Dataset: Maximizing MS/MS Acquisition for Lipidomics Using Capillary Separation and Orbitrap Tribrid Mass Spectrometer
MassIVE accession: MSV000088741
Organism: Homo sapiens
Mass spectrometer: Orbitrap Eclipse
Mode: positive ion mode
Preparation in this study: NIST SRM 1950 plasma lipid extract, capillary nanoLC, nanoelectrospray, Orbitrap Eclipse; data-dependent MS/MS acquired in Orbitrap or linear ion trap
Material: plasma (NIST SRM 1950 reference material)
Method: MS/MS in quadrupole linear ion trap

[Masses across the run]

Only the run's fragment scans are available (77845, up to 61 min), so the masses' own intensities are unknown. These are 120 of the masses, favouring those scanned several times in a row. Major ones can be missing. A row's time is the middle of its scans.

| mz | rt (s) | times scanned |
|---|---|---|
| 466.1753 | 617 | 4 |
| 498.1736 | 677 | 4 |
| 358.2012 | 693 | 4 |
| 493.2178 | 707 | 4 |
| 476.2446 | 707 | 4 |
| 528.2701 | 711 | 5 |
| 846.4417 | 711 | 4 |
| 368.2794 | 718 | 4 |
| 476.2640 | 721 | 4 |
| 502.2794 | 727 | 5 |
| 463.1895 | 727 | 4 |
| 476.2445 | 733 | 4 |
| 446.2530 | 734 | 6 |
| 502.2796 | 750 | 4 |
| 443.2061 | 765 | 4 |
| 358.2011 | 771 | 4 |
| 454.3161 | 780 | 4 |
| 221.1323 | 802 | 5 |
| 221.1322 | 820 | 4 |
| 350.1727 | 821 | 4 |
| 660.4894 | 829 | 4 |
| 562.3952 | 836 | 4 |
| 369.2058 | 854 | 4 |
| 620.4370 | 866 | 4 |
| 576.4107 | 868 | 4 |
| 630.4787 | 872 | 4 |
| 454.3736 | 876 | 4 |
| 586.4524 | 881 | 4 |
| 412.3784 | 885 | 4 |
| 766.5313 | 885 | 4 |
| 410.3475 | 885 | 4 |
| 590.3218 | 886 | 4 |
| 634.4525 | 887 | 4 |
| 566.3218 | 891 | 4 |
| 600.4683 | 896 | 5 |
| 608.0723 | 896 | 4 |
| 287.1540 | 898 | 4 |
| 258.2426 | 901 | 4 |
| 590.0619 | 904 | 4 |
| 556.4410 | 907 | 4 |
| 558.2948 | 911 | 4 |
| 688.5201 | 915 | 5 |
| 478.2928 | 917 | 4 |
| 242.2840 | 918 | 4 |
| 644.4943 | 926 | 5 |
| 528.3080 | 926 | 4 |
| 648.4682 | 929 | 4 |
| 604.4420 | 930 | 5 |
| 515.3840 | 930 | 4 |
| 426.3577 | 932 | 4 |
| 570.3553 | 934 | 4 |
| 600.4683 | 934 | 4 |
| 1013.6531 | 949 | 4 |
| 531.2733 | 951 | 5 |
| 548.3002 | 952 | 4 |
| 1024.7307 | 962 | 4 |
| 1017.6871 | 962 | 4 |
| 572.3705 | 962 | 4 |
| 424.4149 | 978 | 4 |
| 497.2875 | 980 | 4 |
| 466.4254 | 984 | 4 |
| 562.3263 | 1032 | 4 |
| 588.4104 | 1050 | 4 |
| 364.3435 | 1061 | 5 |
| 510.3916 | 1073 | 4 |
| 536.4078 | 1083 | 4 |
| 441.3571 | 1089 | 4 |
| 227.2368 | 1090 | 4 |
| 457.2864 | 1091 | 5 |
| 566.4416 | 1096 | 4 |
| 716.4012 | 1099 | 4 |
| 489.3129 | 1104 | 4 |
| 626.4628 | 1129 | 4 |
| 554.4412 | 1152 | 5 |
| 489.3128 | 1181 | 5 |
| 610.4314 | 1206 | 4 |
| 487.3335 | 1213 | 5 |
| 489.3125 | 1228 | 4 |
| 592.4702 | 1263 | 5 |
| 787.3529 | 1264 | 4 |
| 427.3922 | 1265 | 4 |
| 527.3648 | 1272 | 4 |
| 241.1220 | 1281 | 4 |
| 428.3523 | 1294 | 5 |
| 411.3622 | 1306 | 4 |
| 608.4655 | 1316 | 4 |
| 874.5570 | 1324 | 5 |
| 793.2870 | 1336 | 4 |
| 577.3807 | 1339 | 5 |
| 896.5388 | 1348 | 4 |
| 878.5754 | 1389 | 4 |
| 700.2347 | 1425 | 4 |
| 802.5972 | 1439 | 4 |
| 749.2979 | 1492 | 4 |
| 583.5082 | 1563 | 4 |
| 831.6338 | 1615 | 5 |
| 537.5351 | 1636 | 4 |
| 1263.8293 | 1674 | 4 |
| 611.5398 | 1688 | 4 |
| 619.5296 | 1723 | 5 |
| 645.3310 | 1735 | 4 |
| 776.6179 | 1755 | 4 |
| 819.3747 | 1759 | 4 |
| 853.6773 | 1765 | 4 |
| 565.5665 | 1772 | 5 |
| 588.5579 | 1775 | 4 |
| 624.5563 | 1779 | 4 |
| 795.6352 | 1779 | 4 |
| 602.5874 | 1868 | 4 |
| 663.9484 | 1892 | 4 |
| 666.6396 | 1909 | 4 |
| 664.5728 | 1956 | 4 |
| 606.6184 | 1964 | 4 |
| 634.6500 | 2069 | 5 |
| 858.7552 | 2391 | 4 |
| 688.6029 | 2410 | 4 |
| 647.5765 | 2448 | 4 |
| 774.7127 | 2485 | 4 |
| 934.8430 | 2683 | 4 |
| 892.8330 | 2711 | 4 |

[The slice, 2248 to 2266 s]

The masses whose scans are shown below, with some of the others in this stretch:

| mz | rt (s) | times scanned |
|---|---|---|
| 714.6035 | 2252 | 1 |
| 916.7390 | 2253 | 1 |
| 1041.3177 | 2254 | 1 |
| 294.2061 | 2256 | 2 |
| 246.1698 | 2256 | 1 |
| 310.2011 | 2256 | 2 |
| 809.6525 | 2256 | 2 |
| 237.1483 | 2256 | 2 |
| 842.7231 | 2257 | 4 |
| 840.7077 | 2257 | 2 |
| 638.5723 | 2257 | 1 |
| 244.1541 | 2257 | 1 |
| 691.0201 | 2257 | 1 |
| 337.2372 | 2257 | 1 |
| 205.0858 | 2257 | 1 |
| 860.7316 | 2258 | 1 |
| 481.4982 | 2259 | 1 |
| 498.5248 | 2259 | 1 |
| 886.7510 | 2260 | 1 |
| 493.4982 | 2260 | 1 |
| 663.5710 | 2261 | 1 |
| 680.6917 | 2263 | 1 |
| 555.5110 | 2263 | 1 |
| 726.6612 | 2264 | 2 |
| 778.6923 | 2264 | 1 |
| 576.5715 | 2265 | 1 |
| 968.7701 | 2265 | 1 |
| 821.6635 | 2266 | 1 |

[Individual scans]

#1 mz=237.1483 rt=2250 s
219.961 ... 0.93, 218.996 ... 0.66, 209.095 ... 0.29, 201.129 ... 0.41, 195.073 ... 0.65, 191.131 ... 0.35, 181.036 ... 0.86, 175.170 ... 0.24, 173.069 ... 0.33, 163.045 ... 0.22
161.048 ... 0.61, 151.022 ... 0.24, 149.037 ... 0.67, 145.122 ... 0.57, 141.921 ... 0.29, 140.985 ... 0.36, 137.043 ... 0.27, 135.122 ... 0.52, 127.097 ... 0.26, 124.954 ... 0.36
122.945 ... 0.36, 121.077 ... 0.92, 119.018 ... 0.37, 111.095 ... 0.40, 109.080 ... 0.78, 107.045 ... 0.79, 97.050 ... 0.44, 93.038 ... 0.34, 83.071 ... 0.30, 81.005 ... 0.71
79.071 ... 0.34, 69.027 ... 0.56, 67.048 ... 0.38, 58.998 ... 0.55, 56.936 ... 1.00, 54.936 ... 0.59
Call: No annotation.

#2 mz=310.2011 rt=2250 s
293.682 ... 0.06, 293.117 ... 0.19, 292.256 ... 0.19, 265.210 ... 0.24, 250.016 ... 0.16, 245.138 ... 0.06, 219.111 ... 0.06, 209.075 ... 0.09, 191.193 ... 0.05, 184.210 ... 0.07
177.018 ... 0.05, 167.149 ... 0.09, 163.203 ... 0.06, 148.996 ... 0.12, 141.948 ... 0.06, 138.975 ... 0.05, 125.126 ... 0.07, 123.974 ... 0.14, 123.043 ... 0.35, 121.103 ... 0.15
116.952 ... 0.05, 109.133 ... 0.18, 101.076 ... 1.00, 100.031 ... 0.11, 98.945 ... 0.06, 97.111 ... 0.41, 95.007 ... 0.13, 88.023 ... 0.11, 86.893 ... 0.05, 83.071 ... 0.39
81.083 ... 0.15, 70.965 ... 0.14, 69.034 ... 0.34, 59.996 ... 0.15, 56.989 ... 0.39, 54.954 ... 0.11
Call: Best ion formula, uncertain: C17H28NO4+. Some main peaks are unassigned, so the spectrum may be mixed.

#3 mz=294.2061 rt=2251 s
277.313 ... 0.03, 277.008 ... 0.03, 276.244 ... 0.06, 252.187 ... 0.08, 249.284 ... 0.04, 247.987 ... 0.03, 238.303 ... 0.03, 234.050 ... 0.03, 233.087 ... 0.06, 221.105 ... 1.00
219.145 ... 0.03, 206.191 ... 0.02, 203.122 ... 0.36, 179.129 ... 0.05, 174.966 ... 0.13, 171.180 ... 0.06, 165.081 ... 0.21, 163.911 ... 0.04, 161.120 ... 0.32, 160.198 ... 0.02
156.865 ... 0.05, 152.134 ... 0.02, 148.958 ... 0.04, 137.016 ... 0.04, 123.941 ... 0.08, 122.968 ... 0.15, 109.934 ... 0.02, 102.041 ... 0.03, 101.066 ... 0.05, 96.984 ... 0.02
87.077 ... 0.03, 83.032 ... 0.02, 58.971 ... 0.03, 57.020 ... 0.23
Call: Best ion formula, uncertain: C17H28NO3+.

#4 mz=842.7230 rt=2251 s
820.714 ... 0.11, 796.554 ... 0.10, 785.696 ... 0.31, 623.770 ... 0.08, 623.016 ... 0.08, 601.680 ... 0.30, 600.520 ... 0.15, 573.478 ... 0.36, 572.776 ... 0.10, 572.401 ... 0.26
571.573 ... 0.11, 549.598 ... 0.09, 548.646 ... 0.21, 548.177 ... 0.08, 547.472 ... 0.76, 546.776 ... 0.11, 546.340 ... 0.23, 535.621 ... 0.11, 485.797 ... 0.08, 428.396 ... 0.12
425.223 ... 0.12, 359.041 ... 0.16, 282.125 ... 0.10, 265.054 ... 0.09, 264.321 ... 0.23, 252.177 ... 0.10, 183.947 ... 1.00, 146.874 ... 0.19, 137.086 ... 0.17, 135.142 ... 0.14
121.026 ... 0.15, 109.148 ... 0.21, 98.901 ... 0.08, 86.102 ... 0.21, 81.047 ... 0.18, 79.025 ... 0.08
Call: Ion formula C53H96NO6+; adduct and structure open. Some main peaks are unassigned, so the spectrum may be mixed.

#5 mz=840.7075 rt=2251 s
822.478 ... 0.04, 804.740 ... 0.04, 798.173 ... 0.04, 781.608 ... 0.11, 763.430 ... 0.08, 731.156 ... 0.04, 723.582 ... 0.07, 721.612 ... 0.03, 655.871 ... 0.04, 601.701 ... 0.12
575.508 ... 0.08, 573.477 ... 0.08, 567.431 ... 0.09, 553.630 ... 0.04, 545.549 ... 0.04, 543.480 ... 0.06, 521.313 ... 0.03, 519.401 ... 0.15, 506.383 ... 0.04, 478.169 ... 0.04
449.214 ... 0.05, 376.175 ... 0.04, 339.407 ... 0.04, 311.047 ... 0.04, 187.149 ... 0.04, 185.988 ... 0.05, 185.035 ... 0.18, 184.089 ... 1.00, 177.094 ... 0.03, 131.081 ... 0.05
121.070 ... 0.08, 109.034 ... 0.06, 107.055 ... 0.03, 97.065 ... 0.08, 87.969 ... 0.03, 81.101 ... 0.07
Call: Best ion formula, uncertain: C53H94NO6+.

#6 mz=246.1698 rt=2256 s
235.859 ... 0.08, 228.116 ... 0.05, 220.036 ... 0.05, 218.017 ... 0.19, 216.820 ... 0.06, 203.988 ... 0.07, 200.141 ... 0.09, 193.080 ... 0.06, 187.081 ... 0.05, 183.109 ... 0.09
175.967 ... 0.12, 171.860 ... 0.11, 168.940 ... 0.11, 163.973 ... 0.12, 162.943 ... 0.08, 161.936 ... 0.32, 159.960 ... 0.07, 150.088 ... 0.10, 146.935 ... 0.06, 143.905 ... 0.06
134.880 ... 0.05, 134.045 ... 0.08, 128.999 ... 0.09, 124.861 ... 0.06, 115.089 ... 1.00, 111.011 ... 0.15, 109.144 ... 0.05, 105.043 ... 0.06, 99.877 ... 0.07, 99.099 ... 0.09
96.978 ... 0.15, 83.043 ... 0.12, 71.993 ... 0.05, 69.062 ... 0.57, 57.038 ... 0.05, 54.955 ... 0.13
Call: Best ion formula, uncertain: C12H24NO4+. Some main peaks are unassigned, so the spectrum may be mixed.

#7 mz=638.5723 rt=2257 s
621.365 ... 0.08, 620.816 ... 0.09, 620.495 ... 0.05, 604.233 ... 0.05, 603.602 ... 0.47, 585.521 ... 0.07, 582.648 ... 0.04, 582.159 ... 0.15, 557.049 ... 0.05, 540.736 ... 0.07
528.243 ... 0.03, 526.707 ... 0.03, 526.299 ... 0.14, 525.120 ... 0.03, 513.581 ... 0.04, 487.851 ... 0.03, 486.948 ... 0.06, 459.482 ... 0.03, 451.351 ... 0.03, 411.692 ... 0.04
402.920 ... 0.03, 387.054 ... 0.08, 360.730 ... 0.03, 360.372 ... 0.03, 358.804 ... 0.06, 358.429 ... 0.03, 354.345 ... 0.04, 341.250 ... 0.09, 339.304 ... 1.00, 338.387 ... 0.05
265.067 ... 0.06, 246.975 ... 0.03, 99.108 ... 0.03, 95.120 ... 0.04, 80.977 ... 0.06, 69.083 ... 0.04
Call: Best ion formula, uncertain: C39H76NO5+.
Peaks:
  339.304 C25H39+
  585.521 C39H69O3+ (loss of 2 H2O + NH3)

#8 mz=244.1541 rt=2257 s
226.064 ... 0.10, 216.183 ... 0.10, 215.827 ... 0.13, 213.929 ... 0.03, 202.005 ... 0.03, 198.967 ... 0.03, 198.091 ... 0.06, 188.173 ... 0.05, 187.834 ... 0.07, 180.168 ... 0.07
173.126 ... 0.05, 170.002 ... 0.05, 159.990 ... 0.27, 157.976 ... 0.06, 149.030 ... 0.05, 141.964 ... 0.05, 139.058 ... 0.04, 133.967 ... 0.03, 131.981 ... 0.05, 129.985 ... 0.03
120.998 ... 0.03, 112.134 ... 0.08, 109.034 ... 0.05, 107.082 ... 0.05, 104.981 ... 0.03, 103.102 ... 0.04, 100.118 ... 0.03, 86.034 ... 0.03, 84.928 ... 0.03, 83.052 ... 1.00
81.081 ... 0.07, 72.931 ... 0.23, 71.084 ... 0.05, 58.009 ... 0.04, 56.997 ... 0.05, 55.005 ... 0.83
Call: Best ion formula, uncertain: C12H22NO4+. Some main peaks are unassigned, so the spectrum may be mixed.

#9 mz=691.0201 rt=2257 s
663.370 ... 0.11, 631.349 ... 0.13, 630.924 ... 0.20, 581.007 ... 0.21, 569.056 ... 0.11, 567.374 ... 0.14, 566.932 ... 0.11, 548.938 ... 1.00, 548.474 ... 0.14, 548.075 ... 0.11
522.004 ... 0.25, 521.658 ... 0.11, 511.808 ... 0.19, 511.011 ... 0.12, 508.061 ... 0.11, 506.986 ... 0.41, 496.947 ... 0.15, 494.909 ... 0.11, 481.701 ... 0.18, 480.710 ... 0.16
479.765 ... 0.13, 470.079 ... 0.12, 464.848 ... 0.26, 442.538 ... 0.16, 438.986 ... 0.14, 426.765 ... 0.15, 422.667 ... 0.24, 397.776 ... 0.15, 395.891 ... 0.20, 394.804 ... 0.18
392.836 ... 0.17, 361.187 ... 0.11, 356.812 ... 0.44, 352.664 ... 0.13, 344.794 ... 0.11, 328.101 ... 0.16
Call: Likely inorganic or metal-containing ion.

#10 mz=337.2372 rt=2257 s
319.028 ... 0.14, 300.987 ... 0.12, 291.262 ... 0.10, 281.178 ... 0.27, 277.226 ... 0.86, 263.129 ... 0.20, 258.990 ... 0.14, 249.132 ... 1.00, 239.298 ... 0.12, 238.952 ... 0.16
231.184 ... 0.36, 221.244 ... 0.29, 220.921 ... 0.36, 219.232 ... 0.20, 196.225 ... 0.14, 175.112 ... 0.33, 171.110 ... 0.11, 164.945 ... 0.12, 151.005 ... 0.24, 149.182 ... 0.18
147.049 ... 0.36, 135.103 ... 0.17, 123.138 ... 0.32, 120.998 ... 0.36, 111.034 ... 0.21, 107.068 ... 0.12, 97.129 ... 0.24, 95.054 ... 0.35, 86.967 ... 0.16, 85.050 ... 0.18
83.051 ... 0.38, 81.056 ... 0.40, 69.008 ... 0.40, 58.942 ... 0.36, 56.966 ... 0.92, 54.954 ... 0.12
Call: Ion formula C20H33O4+; adduct and structure open. This scan alone may not settle the call. Some main peaks are unassigned, so the spectrum may be mixed.

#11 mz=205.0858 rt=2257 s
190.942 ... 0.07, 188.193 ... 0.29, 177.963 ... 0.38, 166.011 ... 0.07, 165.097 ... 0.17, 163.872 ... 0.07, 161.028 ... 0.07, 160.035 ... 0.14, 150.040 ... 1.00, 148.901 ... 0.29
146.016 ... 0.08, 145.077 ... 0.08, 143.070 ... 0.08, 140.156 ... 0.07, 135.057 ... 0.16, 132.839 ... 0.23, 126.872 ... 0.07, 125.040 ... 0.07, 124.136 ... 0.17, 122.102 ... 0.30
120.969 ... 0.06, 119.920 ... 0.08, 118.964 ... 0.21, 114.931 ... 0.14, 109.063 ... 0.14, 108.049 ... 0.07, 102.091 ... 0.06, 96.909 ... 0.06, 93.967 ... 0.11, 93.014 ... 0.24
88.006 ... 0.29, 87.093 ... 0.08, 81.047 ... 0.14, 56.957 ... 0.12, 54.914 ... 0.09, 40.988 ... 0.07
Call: Not annotated.

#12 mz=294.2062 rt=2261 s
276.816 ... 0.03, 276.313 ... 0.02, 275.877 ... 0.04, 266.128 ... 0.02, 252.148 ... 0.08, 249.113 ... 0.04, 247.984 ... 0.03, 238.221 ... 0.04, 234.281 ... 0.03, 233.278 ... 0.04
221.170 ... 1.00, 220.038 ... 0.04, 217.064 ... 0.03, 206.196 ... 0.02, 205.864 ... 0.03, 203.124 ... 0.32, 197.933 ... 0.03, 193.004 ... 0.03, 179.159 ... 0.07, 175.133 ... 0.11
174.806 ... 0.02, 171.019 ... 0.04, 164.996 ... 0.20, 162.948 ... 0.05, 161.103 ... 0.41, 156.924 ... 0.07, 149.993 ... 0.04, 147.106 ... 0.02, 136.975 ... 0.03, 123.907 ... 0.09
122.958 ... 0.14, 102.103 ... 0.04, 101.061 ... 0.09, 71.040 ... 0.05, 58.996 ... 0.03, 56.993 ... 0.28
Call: Best ion formula, uncertain: C17H28NO3+. Some main peaks are unassigned, so the spectrum may be mixed.

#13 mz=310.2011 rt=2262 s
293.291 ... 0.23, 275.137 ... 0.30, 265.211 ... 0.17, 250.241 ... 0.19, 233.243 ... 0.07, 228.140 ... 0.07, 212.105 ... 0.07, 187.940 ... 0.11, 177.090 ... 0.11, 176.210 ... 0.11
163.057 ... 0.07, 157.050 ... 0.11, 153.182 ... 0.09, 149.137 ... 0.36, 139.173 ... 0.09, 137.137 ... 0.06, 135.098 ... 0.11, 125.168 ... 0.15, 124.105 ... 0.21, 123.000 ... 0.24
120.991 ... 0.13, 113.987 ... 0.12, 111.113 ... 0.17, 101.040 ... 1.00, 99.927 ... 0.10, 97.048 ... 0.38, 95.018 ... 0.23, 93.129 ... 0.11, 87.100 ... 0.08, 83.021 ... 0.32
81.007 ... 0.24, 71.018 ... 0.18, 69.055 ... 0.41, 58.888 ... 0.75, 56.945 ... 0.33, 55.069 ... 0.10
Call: Best ion formula, uncertain: C17H28NO4+.

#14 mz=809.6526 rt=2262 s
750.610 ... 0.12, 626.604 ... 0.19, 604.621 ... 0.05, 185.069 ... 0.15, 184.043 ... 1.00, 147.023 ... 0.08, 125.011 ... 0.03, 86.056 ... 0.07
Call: Likely the lipid SM 42:4;O2 (C47H89N2O6P, [M+H]+). This scan alone may not settle the call.

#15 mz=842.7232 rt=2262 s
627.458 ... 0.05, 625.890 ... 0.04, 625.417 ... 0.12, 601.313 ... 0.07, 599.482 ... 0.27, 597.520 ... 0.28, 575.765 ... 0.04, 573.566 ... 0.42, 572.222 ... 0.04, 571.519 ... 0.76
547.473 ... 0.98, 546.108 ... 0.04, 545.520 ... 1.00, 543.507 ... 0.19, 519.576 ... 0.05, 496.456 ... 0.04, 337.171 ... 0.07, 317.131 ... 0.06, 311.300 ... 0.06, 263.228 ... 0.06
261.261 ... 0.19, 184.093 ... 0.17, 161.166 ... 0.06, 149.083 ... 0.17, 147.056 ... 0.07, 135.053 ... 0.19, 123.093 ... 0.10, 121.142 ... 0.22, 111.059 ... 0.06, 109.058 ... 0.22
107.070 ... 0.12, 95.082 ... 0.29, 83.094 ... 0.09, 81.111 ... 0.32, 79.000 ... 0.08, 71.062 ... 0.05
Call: Best ion formula, uncertain: C53H96NO6+.

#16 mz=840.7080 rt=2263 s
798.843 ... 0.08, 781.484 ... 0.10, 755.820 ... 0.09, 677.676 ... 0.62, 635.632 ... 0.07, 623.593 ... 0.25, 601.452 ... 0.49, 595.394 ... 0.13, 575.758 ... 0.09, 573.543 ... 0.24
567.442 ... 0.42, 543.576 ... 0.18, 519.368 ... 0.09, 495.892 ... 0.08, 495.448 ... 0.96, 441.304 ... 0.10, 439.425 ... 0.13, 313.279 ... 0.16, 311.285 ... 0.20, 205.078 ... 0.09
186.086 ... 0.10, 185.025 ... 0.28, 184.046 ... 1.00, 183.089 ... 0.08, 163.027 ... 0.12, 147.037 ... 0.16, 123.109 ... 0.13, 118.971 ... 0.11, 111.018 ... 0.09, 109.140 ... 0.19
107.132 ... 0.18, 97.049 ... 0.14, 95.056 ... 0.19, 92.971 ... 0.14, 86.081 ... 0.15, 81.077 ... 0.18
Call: Best ion formula, uncertain: C53H94NO6+.

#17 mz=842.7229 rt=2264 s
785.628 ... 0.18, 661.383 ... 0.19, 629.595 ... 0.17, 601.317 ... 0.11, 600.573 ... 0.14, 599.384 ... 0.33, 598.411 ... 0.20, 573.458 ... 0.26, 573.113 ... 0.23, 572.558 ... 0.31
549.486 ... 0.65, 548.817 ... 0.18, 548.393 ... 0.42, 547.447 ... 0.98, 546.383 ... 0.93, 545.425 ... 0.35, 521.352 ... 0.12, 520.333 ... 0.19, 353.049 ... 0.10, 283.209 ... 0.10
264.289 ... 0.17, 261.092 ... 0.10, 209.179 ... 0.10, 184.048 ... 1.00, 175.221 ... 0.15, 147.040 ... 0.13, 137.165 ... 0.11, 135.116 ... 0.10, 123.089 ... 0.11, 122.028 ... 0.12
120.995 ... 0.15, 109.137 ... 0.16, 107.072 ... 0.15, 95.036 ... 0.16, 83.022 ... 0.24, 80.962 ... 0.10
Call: Best ion formula, uncertain: C53H96NO6+. Some main peaks are unassigned, so the spectrum may be mixed.

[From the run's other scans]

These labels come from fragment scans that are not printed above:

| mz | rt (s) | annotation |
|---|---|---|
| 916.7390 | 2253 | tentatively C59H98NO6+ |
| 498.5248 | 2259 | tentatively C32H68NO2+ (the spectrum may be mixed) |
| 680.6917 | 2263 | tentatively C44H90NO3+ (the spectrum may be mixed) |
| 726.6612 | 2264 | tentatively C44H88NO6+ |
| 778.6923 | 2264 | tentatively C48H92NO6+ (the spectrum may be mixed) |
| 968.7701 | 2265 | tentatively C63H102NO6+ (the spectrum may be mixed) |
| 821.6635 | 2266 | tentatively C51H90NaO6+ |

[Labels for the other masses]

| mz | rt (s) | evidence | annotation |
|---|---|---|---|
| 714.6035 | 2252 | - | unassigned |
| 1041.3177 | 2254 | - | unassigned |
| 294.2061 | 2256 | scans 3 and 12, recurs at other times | tentatively C17H28NO3+ (perhaps background, or a peak's tail) |
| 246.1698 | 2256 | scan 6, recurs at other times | tentatively C12H24NO4+ (the spectrum may be mixed) (perhaps background, or a peak's tail) |
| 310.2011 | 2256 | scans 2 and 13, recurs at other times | tentatively C17H28NO4+ (the spectrum may be mixed) (perhaps background, or a peak's tail) |
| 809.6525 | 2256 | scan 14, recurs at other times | likely SM 42:4;O2, C47H89N2O6P [M+H]+ (perhaps background, or a peak's tail) |
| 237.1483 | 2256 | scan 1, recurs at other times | unassigned (perhaps background, or a peak's tail) |
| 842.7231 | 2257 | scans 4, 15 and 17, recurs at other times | probably C53H96NO6+ (the spectrum may be mixed) (perhaps background, or a peak's tail) |
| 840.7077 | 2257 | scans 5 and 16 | tentatively C53H94NO6+ |
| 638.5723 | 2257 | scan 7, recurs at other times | tentatively C39H76NO5+ (perhaps background, or a peak's tail) |
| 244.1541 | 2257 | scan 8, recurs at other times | tentatively C12H22NO4+ (the spectrum may be mixed) (perhaps background, or a peak's tail) |
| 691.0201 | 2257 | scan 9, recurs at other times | probably an inorganic or metal-containing ion (perhaps background, or a peak's tail) |
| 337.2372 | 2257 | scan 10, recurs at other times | probably C20H33O4+ (the spectrum may be mixed) (perhaps background, or a peak's tail) |
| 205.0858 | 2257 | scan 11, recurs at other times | unassigned (perhaps background, or a peak's tail) |
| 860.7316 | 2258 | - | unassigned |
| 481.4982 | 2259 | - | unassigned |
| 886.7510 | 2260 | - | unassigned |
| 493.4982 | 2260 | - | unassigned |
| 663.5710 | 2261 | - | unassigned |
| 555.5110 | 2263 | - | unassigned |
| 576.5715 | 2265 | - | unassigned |